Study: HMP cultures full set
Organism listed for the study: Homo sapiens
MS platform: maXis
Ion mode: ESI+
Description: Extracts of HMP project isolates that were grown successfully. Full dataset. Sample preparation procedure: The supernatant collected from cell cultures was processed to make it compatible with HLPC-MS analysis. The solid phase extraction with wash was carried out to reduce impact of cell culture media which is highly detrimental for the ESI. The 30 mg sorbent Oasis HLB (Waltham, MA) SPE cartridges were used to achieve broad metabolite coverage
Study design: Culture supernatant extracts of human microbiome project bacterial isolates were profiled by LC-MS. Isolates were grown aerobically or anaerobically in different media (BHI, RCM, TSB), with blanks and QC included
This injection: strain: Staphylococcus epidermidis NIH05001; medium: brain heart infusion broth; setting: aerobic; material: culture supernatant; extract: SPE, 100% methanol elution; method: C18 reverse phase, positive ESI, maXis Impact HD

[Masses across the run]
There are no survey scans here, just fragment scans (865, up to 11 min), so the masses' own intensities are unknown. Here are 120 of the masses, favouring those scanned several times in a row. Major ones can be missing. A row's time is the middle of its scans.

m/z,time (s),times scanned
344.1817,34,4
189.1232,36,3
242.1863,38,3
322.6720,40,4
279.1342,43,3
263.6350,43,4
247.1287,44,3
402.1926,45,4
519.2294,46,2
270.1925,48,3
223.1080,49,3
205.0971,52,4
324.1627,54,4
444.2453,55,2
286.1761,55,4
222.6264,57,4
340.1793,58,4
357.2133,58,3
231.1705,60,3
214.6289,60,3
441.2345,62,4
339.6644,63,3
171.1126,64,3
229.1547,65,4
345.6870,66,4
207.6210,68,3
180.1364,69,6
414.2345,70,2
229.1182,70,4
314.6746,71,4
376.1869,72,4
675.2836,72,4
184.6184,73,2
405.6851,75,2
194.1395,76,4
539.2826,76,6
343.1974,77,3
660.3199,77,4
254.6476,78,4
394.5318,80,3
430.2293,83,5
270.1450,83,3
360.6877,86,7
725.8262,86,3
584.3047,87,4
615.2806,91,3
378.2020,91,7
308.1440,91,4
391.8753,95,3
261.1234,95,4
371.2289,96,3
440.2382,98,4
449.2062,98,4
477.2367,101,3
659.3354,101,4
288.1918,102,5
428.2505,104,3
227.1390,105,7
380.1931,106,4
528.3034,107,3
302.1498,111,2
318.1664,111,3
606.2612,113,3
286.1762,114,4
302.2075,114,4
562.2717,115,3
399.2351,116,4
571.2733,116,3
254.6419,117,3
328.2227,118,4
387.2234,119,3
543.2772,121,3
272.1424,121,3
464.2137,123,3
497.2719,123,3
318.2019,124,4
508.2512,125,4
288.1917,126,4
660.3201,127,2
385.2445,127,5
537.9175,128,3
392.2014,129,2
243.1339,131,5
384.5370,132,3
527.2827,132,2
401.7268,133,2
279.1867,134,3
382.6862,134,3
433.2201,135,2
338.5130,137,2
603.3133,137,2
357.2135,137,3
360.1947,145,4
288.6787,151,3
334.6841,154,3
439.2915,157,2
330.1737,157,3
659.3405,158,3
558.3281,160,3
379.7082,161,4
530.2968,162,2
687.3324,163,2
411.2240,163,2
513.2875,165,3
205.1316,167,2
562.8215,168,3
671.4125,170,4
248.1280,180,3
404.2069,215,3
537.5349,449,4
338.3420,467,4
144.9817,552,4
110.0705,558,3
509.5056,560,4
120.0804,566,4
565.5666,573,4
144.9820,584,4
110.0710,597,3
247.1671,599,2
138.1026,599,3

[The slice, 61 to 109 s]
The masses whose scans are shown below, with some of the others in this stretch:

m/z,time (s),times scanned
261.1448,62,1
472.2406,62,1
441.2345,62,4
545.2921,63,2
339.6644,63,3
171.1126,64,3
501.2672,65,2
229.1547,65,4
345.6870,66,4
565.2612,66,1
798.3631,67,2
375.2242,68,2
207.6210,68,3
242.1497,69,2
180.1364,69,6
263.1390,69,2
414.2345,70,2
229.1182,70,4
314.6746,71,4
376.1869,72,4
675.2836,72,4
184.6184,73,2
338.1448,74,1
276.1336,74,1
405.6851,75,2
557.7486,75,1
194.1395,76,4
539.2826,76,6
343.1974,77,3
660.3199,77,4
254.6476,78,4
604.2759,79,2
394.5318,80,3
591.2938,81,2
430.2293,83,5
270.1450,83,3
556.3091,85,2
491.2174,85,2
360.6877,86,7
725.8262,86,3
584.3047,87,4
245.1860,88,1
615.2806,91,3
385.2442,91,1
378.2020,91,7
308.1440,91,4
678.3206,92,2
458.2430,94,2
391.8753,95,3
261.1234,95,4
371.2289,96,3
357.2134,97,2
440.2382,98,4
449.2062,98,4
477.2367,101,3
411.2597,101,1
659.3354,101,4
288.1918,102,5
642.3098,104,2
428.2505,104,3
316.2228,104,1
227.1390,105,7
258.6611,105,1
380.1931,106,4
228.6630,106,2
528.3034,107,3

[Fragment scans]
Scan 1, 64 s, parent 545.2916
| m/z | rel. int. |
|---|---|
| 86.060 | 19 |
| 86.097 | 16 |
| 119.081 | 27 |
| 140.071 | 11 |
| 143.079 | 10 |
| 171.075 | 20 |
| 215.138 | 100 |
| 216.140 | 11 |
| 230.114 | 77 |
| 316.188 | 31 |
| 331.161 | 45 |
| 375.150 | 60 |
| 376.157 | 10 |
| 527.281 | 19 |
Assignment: Ion C23H41N6O9+, likely [M+H]+ of C23H40N6O9; structure open. (p = 0.81).
Annotated peaks:
- 86.060 = C4H8NO+
- 86.097 = C5H12N+
- 119.081 = C4H11N2O2+
- 140.071 = C7H10NO2+
- 171.075 = C7H11N2O3+
- 215.138 = C10H19N2O3+
- 230.114 = C9H16N3O4+
- 331.161 = C13H23N4O6+
- 375.150 = C14H23N4O8+
- 376.157 = C16H26NO9+
- 527.281 = C23H39N6O8+
Chance of each structure for C23H40N6O9 [M+H]+:
- CC(C)C(NC(=O)C1CCCN1C(=O)C(NC(=O)C(CCC(N)=O)NC(=O)C(N)C(C)O)C(C)O)C(=O)O (in silico): 0.12
- something else: 0.88

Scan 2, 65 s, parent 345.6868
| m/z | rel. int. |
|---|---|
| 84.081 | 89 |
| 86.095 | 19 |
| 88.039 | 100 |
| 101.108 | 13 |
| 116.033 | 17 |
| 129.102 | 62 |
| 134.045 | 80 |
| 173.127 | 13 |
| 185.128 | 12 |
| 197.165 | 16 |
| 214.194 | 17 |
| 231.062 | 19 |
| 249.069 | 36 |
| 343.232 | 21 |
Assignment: By mass alone: 116.033 C4H6NO3+, 101.108 C5H13N2+, 88.039 C3H6NO2+, 86.095 C5H12N+, 84.081 C5H10N+.

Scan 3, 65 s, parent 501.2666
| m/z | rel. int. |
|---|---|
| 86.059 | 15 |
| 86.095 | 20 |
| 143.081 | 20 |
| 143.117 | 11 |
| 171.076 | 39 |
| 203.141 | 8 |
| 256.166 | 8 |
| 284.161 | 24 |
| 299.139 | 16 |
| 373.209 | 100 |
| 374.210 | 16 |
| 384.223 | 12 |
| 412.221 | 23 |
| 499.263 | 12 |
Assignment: Ion C21H37N6O8+, likely [M+H]+ of C21H36N6O8; structure open. (p = 0.79).
Annotated peaks:
- 86.059 = C4H8NO+
- 86.095 = C5H12N+
- 143.081 = C6H11N2O2+
- 143.117 = C7H15N2O+
- 171.076 = C7H11N2O3+
- 256.166 = C12H22N3O3+
- 284.161 = C13H22N3O4+
- 373.209 = C16H29N4O6+
- 384.223 = C17H30N5O5+

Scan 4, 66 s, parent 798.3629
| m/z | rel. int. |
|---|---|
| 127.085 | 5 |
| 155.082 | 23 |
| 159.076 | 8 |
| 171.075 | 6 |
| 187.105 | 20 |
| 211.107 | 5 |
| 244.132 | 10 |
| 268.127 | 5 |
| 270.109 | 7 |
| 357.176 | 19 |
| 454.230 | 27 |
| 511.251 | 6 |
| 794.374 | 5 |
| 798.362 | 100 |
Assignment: Ion C33H52N9O14+, likely [M+H]+ of C33H51N9O14; structure open. (p = 0.76).
Annotated peaks:
- 127.085 = C6H11N2O+
- 155.082 = C7H11N2O2+
- 159.076 = C6H11N2O3+
- 171.075 = C7H11N2O3+
- 211.107 = C10H15N2O3+
- 244.132 = C15H18NO2+
- 798.362 = C33H52N9O14+ (precursor)

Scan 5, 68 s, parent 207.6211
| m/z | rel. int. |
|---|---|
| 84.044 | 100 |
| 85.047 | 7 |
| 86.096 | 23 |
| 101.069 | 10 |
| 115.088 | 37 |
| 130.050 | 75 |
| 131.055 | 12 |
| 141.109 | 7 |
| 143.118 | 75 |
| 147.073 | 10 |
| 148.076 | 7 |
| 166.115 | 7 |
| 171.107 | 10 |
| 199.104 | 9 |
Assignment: No annotation.

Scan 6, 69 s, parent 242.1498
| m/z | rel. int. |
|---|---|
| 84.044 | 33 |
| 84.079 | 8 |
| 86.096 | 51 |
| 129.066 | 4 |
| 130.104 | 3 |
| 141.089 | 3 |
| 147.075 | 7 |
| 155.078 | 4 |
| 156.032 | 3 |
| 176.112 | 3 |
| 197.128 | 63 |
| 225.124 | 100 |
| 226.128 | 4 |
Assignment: Tentatively CC(C)CC1NC(=O)C(CCC(N)=O)NC1=O or a related isomer (C11H19N3O3, [M+H]+). (p = 0.62). Likely class: Carboxylic acids and derivatives.
Annotated peaks:
- 84.044 = C4H6NO+
- 86.096 = C5H12N+
- 197.128 = C10H17N2O2+
- 225.124 = C11H17N2O3+

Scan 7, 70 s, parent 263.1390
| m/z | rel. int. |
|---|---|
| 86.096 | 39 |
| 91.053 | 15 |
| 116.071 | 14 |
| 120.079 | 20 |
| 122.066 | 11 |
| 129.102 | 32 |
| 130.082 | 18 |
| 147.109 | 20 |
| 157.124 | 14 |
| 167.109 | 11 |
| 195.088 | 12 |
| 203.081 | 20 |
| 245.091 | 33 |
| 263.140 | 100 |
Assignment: Tentative composition C14H19N2O3+.

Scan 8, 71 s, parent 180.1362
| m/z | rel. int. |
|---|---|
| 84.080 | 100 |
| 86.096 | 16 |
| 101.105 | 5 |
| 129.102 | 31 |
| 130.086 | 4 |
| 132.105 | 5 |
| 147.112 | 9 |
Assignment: By mass alone: 86.096 C5H12N+, 84.080 C5H10N+.

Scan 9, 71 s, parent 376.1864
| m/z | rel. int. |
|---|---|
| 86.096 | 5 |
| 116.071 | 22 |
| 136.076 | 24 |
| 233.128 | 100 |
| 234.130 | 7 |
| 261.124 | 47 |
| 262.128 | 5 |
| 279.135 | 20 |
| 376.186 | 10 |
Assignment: [M+H]+ of C19H25N3O5; probably Pro-Tyr-Pro, O=C(NC(Cc1ccc(O)cc1)C(=O)N1CCCC1C(=O)O)C1CCCN1 or a near isomer. (p = 0.73).
Annotated peaks:
- 86.096 = C5H12N+
- 116.071 = C5H10NO2+
- 136.076 = C8H10NO+
- 233.128 = C13H17N2O2+
- 261.124 = C14H17N2O3+
- 279.135 = C14H19N2O4+
- 376.186 = C19H26N3O5+ (precursor)

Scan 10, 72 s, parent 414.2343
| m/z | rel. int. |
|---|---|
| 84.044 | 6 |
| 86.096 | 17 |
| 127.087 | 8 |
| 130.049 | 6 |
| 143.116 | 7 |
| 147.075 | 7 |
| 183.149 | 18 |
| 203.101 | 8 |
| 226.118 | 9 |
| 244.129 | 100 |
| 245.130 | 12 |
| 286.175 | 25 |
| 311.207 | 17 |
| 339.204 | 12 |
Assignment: Ion C18H32N5O6+, likely [M+H]+ of C18H31N5O6; structure open. (p = 0.81).
Annotated peaks:
- 84.044 = C4H6NO+
- 86.096 = C5H12N+
- 127.087 = C6H11N2O+
- 130.049 = C5H8NO3+
- 183.149 = C10H19N2O+
- 203.101 = C8H15N2O4+
- 226.118 = C10H16N3O3+
- 244.129 = C10H18N3O4+
- 286.175 = C13H24N3O4+
- 311.207 = C15H27N4O3+

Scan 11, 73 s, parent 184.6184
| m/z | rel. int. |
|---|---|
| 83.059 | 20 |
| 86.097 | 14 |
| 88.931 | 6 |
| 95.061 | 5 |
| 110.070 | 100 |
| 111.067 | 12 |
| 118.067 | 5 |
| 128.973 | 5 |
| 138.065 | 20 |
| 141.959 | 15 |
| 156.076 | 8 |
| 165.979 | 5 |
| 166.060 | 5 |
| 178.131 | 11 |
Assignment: No confident match or formula.

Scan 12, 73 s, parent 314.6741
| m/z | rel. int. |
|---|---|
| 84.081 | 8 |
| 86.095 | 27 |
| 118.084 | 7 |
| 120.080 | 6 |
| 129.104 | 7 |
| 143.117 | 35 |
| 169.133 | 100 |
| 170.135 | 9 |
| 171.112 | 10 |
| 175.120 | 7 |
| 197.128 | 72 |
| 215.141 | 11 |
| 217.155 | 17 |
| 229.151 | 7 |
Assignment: By mass alone: 86.095 C5H12N+, 84.081 C5H10N+.

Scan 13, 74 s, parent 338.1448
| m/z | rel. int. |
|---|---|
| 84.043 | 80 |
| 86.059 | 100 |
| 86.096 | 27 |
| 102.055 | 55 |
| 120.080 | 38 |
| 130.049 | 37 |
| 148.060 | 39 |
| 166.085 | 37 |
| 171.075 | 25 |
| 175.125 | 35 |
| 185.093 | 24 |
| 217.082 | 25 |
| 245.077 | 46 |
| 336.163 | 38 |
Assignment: By mass alone: 120.080 C8H10N+, 102.055 C4H8NO2+, 86.096 C5H12N+, 86.059 C4H8NO+.

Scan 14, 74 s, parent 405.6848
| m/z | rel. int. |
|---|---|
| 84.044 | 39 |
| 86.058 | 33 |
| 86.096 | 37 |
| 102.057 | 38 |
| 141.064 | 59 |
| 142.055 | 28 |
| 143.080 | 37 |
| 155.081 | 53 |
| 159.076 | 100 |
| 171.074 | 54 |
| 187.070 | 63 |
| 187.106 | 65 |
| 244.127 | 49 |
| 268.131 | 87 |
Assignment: By mass alone: 86.096 C5H12N+, 84.044 C4H6NO+.

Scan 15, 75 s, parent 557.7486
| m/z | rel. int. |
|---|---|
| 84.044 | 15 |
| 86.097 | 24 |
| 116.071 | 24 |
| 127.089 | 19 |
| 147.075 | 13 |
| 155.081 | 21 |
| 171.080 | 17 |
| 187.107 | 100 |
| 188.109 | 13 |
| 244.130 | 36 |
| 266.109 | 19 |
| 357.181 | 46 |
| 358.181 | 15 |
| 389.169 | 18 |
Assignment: By mass alone: 147.075 C5H11N2O3+, 116.071 C5H10NO2+, 86.097 C5H12N+, 84.044 C4H6NO+.

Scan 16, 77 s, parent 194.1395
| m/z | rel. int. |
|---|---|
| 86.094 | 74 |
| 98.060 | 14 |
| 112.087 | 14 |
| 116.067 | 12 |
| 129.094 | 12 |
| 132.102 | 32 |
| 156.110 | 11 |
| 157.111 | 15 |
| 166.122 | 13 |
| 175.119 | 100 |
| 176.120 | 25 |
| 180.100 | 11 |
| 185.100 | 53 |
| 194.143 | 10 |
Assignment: Tentative composition C8H20NO4+. This scan alone may not settle the call. Some main peaks are unassigned, so the spectrum may be mixed.

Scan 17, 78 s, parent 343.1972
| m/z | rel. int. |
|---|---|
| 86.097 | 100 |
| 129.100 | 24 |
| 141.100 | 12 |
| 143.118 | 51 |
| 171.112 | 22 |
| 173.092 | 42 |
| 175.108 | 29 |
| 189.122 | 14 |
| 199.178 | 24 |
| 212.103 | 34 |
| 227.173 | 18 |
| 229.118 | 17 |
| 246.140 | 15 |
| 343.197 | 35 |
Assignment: Tentative composition C15H27N4O5+. (p = 0.61).
Annotated peaks:
- 86.097 = C5H12N+
- 143.118 = C7H15N2O+
- 171.112 = C8H15N2O2+
- 173.092 = C7H13N2O3+
- 175.108 = C7H15N2O3+
- 189.122 = C8H17N2O3+
- 212.103 = C9H14N3O3+
- 227.173 = C12H23N2O2+
- 229.118 = C10H17N2O4+
- 343.197 = C15H27N4O5+ (precursor)

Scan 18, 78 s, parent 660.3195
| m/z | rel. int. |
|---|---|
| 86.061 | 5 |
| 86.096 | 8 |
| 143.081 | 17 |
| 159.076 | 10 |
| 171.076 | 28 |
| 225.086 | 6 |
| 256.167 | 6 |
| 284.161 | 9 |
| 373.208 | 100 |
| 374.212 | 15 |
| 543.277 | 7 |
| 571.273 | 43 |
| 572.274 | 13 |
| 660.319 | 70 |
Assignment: Tentative composition C27H46N7O12+. (p = 0.52).
Annotated peaks:
- 86.061 = C4H8NO+
- 86.096 = C5H12N+
- 143.081 = C6H11N2O2+
- 159.076 = C6H11N2O3+
- 171.076 = C7H11N2O3+
- 225.086 = C10H13N2O4+
- 543.277 = C23H39N6O9+
- 660.319 = C27H46N7O12+ (precursor)

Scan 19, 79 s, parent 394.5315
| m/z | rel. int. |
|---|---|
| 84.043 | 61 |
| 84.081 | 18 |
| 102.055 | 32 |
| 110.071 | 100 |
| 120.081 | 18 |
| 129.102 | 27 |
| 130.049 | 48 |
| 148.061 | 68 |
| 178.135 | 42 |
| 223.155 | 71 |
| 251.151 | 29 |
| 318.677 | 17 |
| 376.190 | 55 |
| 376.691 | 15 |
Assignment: By mass alone: 130.049 C5H8NO3+, 120.081 C8H10N+, 102.055 C4H8NO2+, 84.081 C5H10N+.

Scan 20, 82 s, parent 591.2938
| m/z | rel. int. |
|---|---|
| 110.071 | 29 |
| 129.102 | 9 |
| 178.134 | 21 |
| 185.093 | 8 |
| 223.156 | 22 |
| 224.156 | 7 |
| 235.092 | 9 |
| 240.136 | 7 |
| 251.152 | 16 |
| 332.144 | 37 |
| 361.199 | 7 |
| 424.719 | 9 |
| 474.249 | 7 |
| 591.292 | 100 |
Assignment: Unknown.

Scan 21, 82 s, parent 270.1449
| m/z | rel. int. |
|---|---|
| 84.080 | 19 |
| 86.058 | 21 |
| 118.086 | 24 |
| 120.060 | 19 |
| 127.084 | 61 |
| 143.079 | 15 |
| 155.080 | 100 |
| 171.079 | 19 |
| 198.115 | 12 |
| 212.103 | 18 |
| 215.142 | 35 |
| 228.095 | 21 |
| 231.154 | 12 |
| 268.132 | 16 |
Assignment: Tentative composition C12H20N3O4+.

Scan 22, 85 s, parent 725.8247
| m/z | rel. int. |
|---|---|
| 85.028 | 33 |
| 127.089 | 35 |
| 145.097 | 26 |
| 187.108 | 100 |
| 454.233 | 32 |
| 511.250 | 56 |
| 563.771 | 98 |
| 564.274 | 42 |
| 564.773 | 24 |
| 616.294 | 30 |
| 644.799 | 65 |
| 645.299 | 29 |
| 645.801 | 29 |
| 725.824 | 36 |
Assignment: Neutral losses: C6H10O5 to 563.771. By mass alone: 85.028 C4H5O2+.

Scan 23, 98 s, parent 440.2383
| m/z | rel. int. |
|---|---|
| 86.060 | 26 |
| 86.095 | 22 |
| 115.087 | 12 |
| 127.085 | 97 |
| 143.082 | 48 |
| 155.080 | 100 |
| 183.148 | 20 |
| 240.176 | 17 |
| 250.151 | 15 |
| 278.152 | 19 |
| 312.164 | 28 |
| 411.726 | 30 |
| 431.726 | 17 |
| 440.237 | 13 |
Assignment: By mass alone: 115.087 C5H11N2O+, 86.095 C5H12N+, 86.060 C4H8NO+.

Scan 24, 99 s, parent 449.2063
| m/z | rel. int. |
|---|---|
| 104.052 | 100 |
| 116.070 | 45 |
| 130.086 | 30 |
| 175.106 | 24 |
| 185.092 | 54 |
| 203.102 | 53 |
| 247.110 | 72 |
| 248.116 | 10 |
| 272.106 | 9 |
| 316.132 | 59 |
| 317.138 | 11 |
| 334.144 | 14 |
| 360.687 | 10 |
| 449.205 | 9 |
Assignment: [M+H]+ of C18H32N4O7S; probably CSCCC(NC(=O)C(NC(=O)C(N)C(C)O)C(C)O)C(=O)N1CCCC1C(=O)O or a near isomer. (p = 0.78).
Annotated peaks:
- 104.052 = C4H10NS+
- 116.070 = C5H10NO2+
- 130.086 = C6H12NO2+
- 175.106 = C7H15N2O3+
- 185.092 = C8H13N2O3+
- 203.102 = C8H15N2O4+
- 247.110 = C10H19N2O3S+
- 272.106 = C11H18N3O3S+
- 316.132 = C13H22N3O4S+
- 449.205 = C18H33N4O7S+ (precursor)

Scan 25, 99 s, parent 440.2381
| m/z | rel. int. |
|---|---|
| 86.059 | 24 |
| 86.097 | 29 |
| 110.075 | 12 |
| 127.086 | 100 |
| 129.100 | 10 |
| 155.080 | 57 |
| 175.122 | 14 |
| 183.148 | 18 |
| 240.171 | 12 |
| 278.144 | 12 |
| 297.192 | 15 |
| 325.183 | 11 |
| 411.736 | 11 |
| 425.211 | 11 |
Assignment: Tentative composition C21H34N3O7+. Another ion of the same compound would help confirm this. (p = 0.55).
Annotated peaks:
- 86.059 = C4H8NO+
- 86.097 = C5H12N+
- 127.086 = C6H11N2O+
- 175.122 = C11H15N2+
- 183.148 = C10H19N2O+
- 240.171 = C12H22N3O2+
- 425.211 = C20H31N3O7+•

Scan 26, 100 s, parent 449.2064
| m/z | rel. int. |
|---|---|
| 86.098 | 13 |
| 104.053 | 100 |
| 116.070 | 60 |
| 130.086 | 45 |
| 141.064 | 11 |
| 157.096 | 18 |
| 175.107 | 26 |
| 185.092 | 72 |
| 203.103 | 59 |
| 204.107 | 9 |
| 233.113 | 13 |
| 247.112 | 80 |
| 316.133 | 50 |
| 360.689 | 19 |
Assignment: Tentatively CSCCC(NC(=O)C(NC(=O)C(N)C(C)O)C(C)O)C(=O)N1CCCC1C(=O)O or a related isomer (C18H32N4O7S, [M+H]+). (p = 0.52). Likely class: Carboxylic acids and derivatives.
Annotated peaks:
- 104.053 = C4H10NS+
- 116.070 = C5H10NO2+
- 130.086 = C6H12NO2+
- 157.096 = C7H13N2O2+
- 175.107 = C7H15N2O3+
- 185.092 = C8H13N2O3+
- 203.103 = C8H15N2O4+
- 233.113 = C9H17N2O5+
- 247.112 = C10H19N2O3S+
- 316.133 = C13H22N3O4S+

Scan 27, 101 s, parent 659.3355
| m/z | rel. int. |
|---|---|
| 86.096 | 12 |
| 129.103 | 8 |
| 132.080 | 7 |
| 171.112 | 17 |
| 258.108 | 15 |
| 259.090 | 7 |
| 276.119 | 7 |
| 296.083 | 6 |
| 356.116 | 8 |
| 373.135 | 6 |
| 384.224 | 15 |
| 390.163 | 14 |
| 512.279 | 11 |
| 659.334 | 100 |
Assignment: Ion C27H47N8O11+, likely [M+H]+ of C27H46N8O11; structure open. This scan alone may not settle the call. (p = 0.87).
Annotated peaks:
- 86.096 = C5H12N+
- 129.103 = C6H13N2O+
- 132.080 = C9H10N+
- 171.112 = C8H15N2O2+
- 296.083 = C7H14N5O8+
- 373.135 = C14H21N4O8+
- 659.334 = C27H47N8O11+ (precursor)

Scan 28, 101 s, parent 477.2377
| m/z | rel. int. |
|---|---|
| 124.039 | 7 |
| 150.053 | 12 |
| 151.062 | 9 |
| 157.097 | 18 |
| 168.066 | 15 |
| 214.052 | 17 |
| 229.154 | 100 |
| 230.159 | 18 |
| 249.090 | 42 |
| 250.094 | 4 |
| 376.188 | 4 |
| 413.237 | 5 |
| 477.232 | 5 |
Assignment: Ion C20H37N4O7S+, likely [M+H]+ of C20H36N4O7S; structure open. (p = 0.90). Likely class: Polypeptides.
Annotated peaks:
- 124.039 = C6H6NO2+
- 151.062 = C6H7N4O+
- 157.097 = C7H13N2O2+
- 168.066 = C8H10NO3+
- 214.052 = C9H12NO3S+
- 229.154 = C11H21N2O3+
- 413.237 = C19H33N4O6+
- 477.232 = C20H37N4O7S+ (precursor)
Chance of each structure for C20H36N4O7S [M+H]+:
- CCC(C)C(NC(=O)C1CCCN1C(=O)C(CCS(C)=O)NC(=O)C(N)C(C)O)C(=O)O (in silico): 0.08
- CC(C)CC(NC(=O)C1CCCN1C(=O)C(CCS(C)=O)NC(=O)C(N)C(C)O)C(=O)O (in silico): 0.03
- something else: 0.89

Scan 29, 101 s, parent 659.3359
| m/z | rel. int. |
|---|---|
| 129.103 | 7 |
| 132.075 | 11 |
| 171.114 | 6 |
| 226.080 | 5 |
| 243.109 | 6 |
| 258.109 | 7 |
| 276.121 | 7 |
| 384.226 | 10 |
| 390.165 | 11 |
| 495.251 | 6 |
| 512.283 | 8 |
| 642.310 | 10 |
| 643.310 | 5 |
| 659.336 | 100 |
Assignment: Ion C27H47N8O11+, likely [M+H]+ of C27H46N8O11; structure open. (p = 0.84). Likely class: Polypeptides. This scan alone may not settle the call.
Annotated peaks:
- 129.103 = C6H13N2O+
- 132.075 = C4H10N3O2+
- 390.165 = C19H24N3O6+
- 642.310 = C27H44N7O11+
- 659.336 = C27H47N8O11+ (precursor)

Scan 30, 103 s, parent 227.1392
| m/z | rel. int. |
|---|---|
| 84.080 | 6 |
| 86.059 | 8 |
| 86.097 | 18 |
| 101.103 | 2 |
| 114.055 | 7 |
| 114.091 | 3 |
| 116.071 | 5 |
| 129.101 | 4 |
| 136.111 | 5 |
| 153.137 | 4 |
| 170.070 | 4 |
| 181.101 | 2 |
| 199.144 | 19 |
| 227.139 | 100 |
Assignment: Ion C11H19N2O3+, likely [M+H]+ of C11H18N2O3; structure open. (p = 0.94). Likely class: Carboxylic acids and derivatives.
Annotated peaks:
- 84.080 = C5H10N+
- 86.059 = C4H8NO+
- 86.097 = C5H12N+
- 114.055 = C5H8NO2+
- 114.091 = C6H12NO+
- 116.071 = C5H10NO2+
- 129.101 = C6H13N2O+
- 136.111 = C9H14N+
- 153.137 = C9H17N2+
- 199.144 = C10H19N2O2+
- 227.139 = C11H19N2O3+ (precursor)
Chance of each structure for C11H18N2O3 [M+H]+:
- CCC(C)C1NC(=O)C2CC(O)CN2C1=O: 0.08
- cyclo(L-Leu-L-4-Hyp), CC(C)CC1NC(=O)C2CC(O)CN2C1=O: 0.06
- something else: 0.86

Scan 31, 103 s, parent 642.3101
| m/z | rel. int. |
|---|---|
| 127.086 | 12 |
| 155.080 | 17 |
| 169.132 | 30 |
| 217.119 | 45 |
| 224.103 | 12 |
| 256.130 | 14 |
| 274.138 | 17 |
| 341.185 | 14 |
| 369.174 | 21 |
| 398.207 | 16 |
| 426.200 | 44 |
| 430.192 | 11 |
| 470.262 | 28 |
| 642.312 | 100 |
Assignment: Comes out with scan 27, and together they fit one molecule, C27H46N8O11, as [M+H]+ there and [M+H-NH3]+ here. The ion is then C27H44N7O11+.
Annotated peaks:
- 127.086 = C6H11N2O+
- 155.080 = C7H11N2O2+
- 169.132 = C9H17N2O+
- 217.119 = C10H13N6+
- 224.103 = C10H14N3O3+
- 341.185 = C20H25N2O3+
- 398.207 = C22H28N3O4+
- 426.200 = C18H28N5O7+
- 430.192 = C17H28N5O8+
- 642.312 = C27H44N7O11+ (precursor)

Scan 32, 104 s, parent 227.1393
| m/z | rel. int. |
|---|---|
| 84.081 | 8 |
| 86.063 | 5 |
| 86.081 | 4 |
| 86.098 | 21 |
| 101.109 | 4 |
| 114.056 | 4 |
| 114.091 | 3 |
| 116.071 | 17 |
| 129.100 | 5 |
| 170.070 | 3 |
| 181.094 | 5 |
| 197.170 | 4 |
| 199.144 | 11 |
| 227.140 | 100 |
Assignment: Ion formula C11H19N2O3+; adduct and structure open. This scan alone may not settle the call.

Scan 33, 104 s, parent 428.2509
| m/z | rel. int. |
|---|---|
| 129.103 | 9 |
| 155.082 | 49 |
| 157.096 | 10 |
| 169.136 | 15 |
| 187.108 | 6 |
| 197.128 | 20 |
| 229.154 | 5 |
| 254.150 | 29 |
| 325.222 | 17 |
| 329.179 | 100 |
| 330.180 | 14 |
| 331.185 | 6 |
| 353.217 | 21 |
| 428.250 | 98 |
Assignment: [M+H]+ of C19H33N5O6; probably CC(C)C(N)C(=O)N1CCCC1C(=O)NCC(=O)NC(C(=O)NCC(=O)O)C(C)C or a near isomer. (p = 0.74). Likely class: Polypeptides.
Annotated peaks:
- 129.103 = C6H13N2O+
- 157.096 = C7H13N2O2+
- 187.108 = C8H15N2O3+
- 197.128 = C10H17N2O2+
- 229.154 = C11H21N2O3+
- 254.150 = C12H20N3O3+
- 325.222 = C16H29N4O3+
- 329.179 = C14H25N4O5+
- 353.217 = C17H29N4O4+
- 428.250 = C19H34N5O6+ (precursor)

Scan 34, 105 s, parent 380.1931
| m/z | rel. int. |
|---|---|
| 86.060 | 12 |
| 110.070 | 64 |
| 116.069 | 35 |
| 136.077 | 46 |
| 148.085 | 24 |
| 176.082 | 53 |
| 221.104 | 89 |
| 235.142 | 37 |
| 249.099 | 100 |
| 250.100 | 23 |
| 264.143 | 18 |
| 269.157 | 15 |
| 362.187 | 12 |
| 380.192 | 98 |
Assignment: Ion C17H26N5O5+, likely [M+H]+ of C17H25N5O5; structure open. (p = 0.73). Likely class: Polypeptides.
Annotated peaks:
- 86.060 = C4H8NO+
- 116.069 = C5H10NO2+
- 221.104 = C10H13N4O2+
- 235.142 = C13H19N2O2+
- 264.143 = C12H18N5O2+
- 380.192 = C17H26N5O5+ (precursor)

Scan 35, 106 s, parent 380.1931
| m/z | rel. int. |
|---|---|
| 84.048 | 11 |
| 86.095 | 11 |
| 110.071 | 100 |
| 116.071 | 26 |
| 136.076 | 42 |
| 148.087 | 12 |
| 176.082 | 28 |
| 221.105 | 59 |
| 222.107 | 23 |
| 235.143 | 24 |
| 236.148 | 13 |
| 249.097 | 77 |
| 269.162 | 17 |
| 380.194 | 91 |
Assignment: Ion C17H26N5O5+, likely [M+H]+ of C17H25N5O5; structure open. (p = 0.72).
Annotated peaks:
- 86.095 = C5H12N+
- 110.071 = C5H8N3+
- 116.071 = C5H10NO2+
- 136.076 = C8H10NO+
- 148.087 = C8H10N3+
- 176.082 = C9H10N3O+
- 221.105 = C15H13N2+
- 235.143 = C13H19N2O2+
- 236.148 = C10H22NO5+
- 249.097 = C11H13N4O3+
- 380.194 = C17H26N5O5+ (precursor)

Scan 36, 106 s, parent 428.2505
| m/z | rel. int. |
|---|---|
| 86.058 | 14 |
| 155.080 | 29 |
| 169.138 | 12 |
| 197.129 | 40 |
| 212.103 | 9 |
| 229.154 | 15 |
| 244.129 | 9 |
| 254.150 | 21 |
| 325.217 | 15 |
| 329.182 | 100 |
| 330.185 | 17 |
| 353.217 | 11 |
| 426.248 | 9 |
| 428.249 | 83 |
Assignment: [M+H]+ of C19H33N5O6; probably CC(C)C(N)C(=O)N1CCCC1C(=O)NCC(=O)NC(C(=O)NCC(=O)O)C(C)C or a near isomer. (p = 0.71). Likely class: Polypeptides.
Annotated peaks:
- 155.080 = C5H9N5O+•
- 197.129 = C10H17N2O2+
- 212.103 = C9H14N3O3+
- 229.154 = C11H21N2O3+
- 244.129 = C10H18N3O4+
- 254.150 = C12H20N3O3+
- 329.182 = C14H25N4O5+
- 353.217 = C17H29N4O4+
- 428.249 = C19H34N5O6+ (precursor)

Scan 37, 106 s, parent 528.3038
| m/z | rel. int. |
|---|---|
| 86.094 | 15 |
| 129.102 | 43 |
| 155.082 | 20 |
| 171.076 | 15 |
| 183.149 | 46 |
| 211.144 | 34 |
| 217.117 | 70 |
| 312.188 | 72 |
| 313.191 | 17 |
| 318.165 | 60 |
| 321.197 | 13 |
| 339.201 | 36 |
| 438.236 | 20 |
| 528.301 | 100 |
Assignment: Ion C24H42N5O8+, likely [M+H]+ of C24H41N5O8; structure open. This scan alone may not settle the call. (p = 0.81).
Annotated peaks:
- 129.102 = C6H13N2O+
- 155.082 = C7H11N2O2+
- 171.076 = C7H11N2O3+
- 183.149 = C10H19N2O+
- 211.144 = C11H19N2O2+
- 217.117 = C9H17N2O4+
- 312.188 = C10H26N5O6+
- 318.165 = C13H24N3O6+
- 321.197 = C21H25N2O+
- 438.236 = C20H32N5O6+
- 528.301 = C24H42N5O8+ (precursor)

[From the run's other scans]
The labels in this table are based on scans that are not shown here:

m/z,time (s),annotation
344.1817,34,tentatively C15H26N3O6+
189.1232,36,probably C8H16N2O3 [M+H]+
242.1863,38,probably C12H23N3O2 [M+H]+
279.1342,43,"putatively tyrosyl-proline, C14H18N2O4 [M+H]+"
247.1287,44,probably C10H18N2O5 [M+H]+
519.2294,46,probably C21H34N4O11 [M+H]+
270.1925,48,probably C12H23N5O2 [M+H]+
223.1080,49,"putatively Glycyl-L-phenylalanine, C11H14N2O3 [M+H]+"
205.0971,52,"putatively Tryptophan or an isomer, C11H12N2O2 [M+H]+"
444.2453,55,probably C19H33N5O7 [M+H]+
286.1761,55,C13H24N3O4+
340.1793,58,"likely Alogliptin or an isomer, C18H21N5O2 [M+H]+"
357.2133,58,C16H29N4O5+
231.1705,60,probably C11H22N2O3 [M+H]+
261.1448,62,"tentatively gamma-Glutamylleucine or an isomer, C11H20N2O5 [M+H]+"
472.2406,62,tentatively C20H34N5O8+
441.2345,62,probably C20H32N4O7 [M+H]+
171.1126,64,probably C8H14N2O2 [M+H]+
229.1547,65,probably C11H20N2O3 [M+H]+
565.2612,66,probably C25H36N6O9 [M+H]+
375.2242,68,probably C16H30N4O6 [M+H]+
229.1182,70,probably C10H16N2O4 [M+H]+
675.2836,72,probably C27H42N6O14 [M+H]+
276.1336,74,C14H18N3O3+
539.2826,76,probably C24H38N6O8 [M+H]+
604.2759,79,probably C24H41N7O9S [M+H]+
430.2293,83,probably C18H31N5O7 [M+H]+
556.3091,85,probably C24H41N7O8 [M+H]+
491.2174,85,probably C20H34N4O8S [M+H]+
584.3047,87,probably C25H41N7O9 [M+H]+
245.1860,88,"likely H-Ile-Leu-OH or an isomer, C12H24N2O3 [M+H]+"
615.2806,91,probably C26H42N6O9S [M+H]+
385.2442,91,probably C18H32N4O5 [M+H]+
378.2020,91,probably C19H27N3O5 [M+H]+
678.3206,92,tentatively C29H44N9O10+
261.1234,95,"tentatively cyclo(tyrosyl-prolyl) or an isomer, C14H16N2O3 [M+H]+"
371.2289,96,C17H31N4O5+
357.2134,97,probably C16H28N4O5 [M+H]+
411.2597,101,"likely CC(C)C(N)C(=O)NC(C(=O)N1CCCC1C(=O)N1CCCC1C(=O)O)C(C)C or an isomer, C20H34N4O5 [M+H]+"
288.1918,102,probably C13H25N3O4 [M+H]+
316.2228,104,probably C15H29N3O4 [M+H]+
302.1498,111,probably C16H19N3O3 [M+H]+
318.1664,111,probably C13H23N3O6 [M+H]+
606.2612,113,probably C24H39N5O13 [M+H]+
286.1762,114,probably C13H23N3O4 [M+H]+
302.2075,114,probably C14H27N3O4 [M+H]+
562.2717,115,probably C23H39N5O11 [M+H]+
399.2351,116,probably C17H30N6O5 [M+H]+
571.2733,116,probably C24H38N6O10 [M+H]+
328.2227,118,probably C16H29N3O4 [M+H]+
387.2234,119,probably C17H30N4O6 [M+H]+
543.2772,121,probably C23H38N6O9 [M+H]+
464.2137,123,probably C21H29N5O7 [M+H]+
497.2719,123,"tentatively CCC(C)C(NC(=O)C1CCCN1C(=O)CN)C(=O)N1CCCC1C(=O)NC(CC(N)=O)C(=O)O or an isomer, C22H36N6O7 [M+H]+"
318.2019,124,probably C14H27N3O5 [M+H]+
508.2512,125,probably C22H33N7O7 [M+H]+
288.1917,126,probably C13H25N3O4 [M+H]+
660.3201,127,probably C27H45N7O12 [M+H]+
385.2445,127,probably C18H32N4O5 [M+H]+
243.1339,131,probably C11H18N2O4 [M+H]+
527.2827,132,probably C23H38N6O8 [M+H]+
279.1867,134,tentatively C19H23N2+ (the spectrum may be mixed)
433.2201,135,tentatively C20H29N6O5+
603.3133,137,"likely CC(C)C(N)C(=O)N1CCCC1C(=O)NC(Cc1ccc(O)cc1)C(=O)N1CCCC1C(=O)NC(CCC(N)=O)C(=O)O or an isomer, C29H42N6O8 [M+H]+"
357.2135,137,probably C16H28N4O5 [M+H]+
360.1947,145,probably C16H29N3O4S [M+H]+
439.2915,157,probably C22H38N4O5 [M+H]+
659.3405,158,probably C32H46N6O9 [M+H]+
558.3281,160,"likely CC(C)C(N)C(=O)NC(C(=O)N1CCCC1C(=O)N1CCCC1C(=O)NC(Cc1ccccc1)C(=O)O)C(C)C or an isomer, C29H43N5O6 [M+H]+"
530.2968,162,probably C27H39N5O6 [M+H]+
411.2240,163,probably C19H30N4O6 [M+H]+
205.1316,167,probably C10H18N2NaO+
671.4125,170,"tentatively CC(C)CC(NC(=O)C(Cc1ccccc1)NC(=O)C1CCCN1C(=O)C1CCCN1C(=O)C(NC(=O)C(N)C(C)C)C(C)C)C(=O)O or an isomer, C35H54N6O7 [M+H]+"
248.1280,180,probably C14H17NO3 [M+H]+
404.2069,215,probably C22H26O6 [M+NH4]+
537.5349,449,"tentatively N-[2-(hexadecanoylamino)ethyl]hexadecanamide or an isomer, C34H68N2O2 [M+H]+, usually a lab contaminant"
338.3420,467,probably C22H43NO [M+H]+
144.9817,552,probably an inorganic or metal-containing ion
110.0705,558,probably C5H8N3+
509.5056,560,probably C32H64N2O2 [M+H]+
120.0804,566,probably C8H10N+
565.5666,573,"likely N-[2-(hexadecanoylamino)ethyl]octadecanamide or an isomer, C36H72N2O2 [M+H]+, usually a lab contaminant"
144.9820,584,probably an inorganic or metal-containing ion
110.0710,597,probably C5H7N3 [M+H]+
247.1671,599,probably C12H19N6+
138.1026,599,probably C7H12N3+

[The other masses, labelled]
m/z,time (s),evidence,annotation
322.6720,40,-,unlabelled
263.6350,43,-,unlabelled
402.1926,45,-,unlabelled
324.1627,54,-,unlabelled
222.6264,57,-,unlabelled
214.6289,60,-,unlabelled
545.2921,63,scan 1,probably C23H40N6O9 [M+H]+
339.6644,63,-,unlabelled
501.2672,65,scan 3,probably C21H36N6O8 [M+H]+
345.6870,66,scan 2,unlabelled
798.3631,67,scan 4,probably C33H51N9O14 [M+H]+
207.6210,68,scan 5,unlabelled
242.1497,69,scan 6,"tentatively CC(C)CC1NC(=O)C(CCC(N)=O)NC1=O or an isomer, C11H19N3O3 [M+H]+"
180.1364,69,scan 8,unlabelled
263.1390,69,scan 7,tentatively C14H19N2O3+
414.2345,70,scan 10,probably C18H31N5O6 [M+H]+
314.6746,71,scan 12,unlabelled
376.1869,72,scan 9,"likely Pro-Tyr-Pro or an isomer, C19H25N3O5 [M+H]+"
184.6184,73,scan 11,unlabelled
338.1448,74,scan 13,unlabelled
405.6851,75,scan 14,unlabelled
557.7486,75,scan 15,unlabelled
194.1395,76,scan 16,tentatively C8H20NO4+ (the spectrum may be mixed)
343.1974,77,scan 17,tentatively C15H27N4O5+
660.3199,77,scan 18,tentatively C27H46N7O12+
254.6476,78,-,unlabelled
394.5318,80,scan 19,unlabelled
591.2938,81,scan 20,unlabelled
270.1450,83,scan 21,tentatively C12H20N3O4+
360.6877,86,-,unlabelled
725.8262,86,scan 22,unlabelled
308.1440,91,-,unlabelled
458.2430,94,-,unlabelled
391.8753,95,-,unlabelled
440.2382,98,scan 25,tentatively C21H34N3O7+
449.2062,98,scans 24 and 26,"likely CSCCC(NC(=O)C(NC(=O)C(N)C(C)O)C(C)O)C(=O)N1CCCC1C(=O)O or an isomer, C18H32N4O7S [M+H]+"
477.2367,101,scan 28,probably C20H36N4O7S [M+H]+
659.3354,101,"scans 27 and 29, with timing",probably [M+NH4]+ of the molecule that gives 642.3098 (C27H43N7O11)
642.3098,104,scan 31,probably C27H43N7O11 [M+H]+
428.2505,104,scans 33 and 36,"likely CC(C)C(N)C(=O)N1CCCC1C(=O)NCC(=O)NC(C(=O)NCC(=O)O)C(C)C or an isomer, C19H33N5O6 [M+H]+"
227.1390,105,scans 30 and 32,probably C11H18N2O3 [M+H]+
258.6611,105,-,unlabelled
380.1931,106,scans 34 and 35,probably C17H25N5O5 [M+H]+
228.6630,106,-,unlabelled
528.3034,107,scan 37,probably C24H41N5O8 [M+H]+
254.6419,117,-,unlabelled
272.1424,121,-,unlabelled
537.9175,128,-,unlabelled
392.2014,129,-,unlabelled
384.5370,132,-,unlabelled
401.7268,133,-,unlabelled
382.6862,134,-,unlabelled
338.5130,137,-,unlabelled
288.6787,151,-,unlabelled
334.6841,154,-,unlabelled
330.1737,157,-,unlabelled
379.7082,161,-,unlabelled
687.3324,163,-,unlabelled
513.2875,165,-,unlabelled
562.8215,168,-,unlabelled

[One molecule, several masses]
- At 104 s, 2 masses probably come from one molecule, C27H43N7O11: 642.3098 [M+H]+ and 659.3354 [M+NH4]+.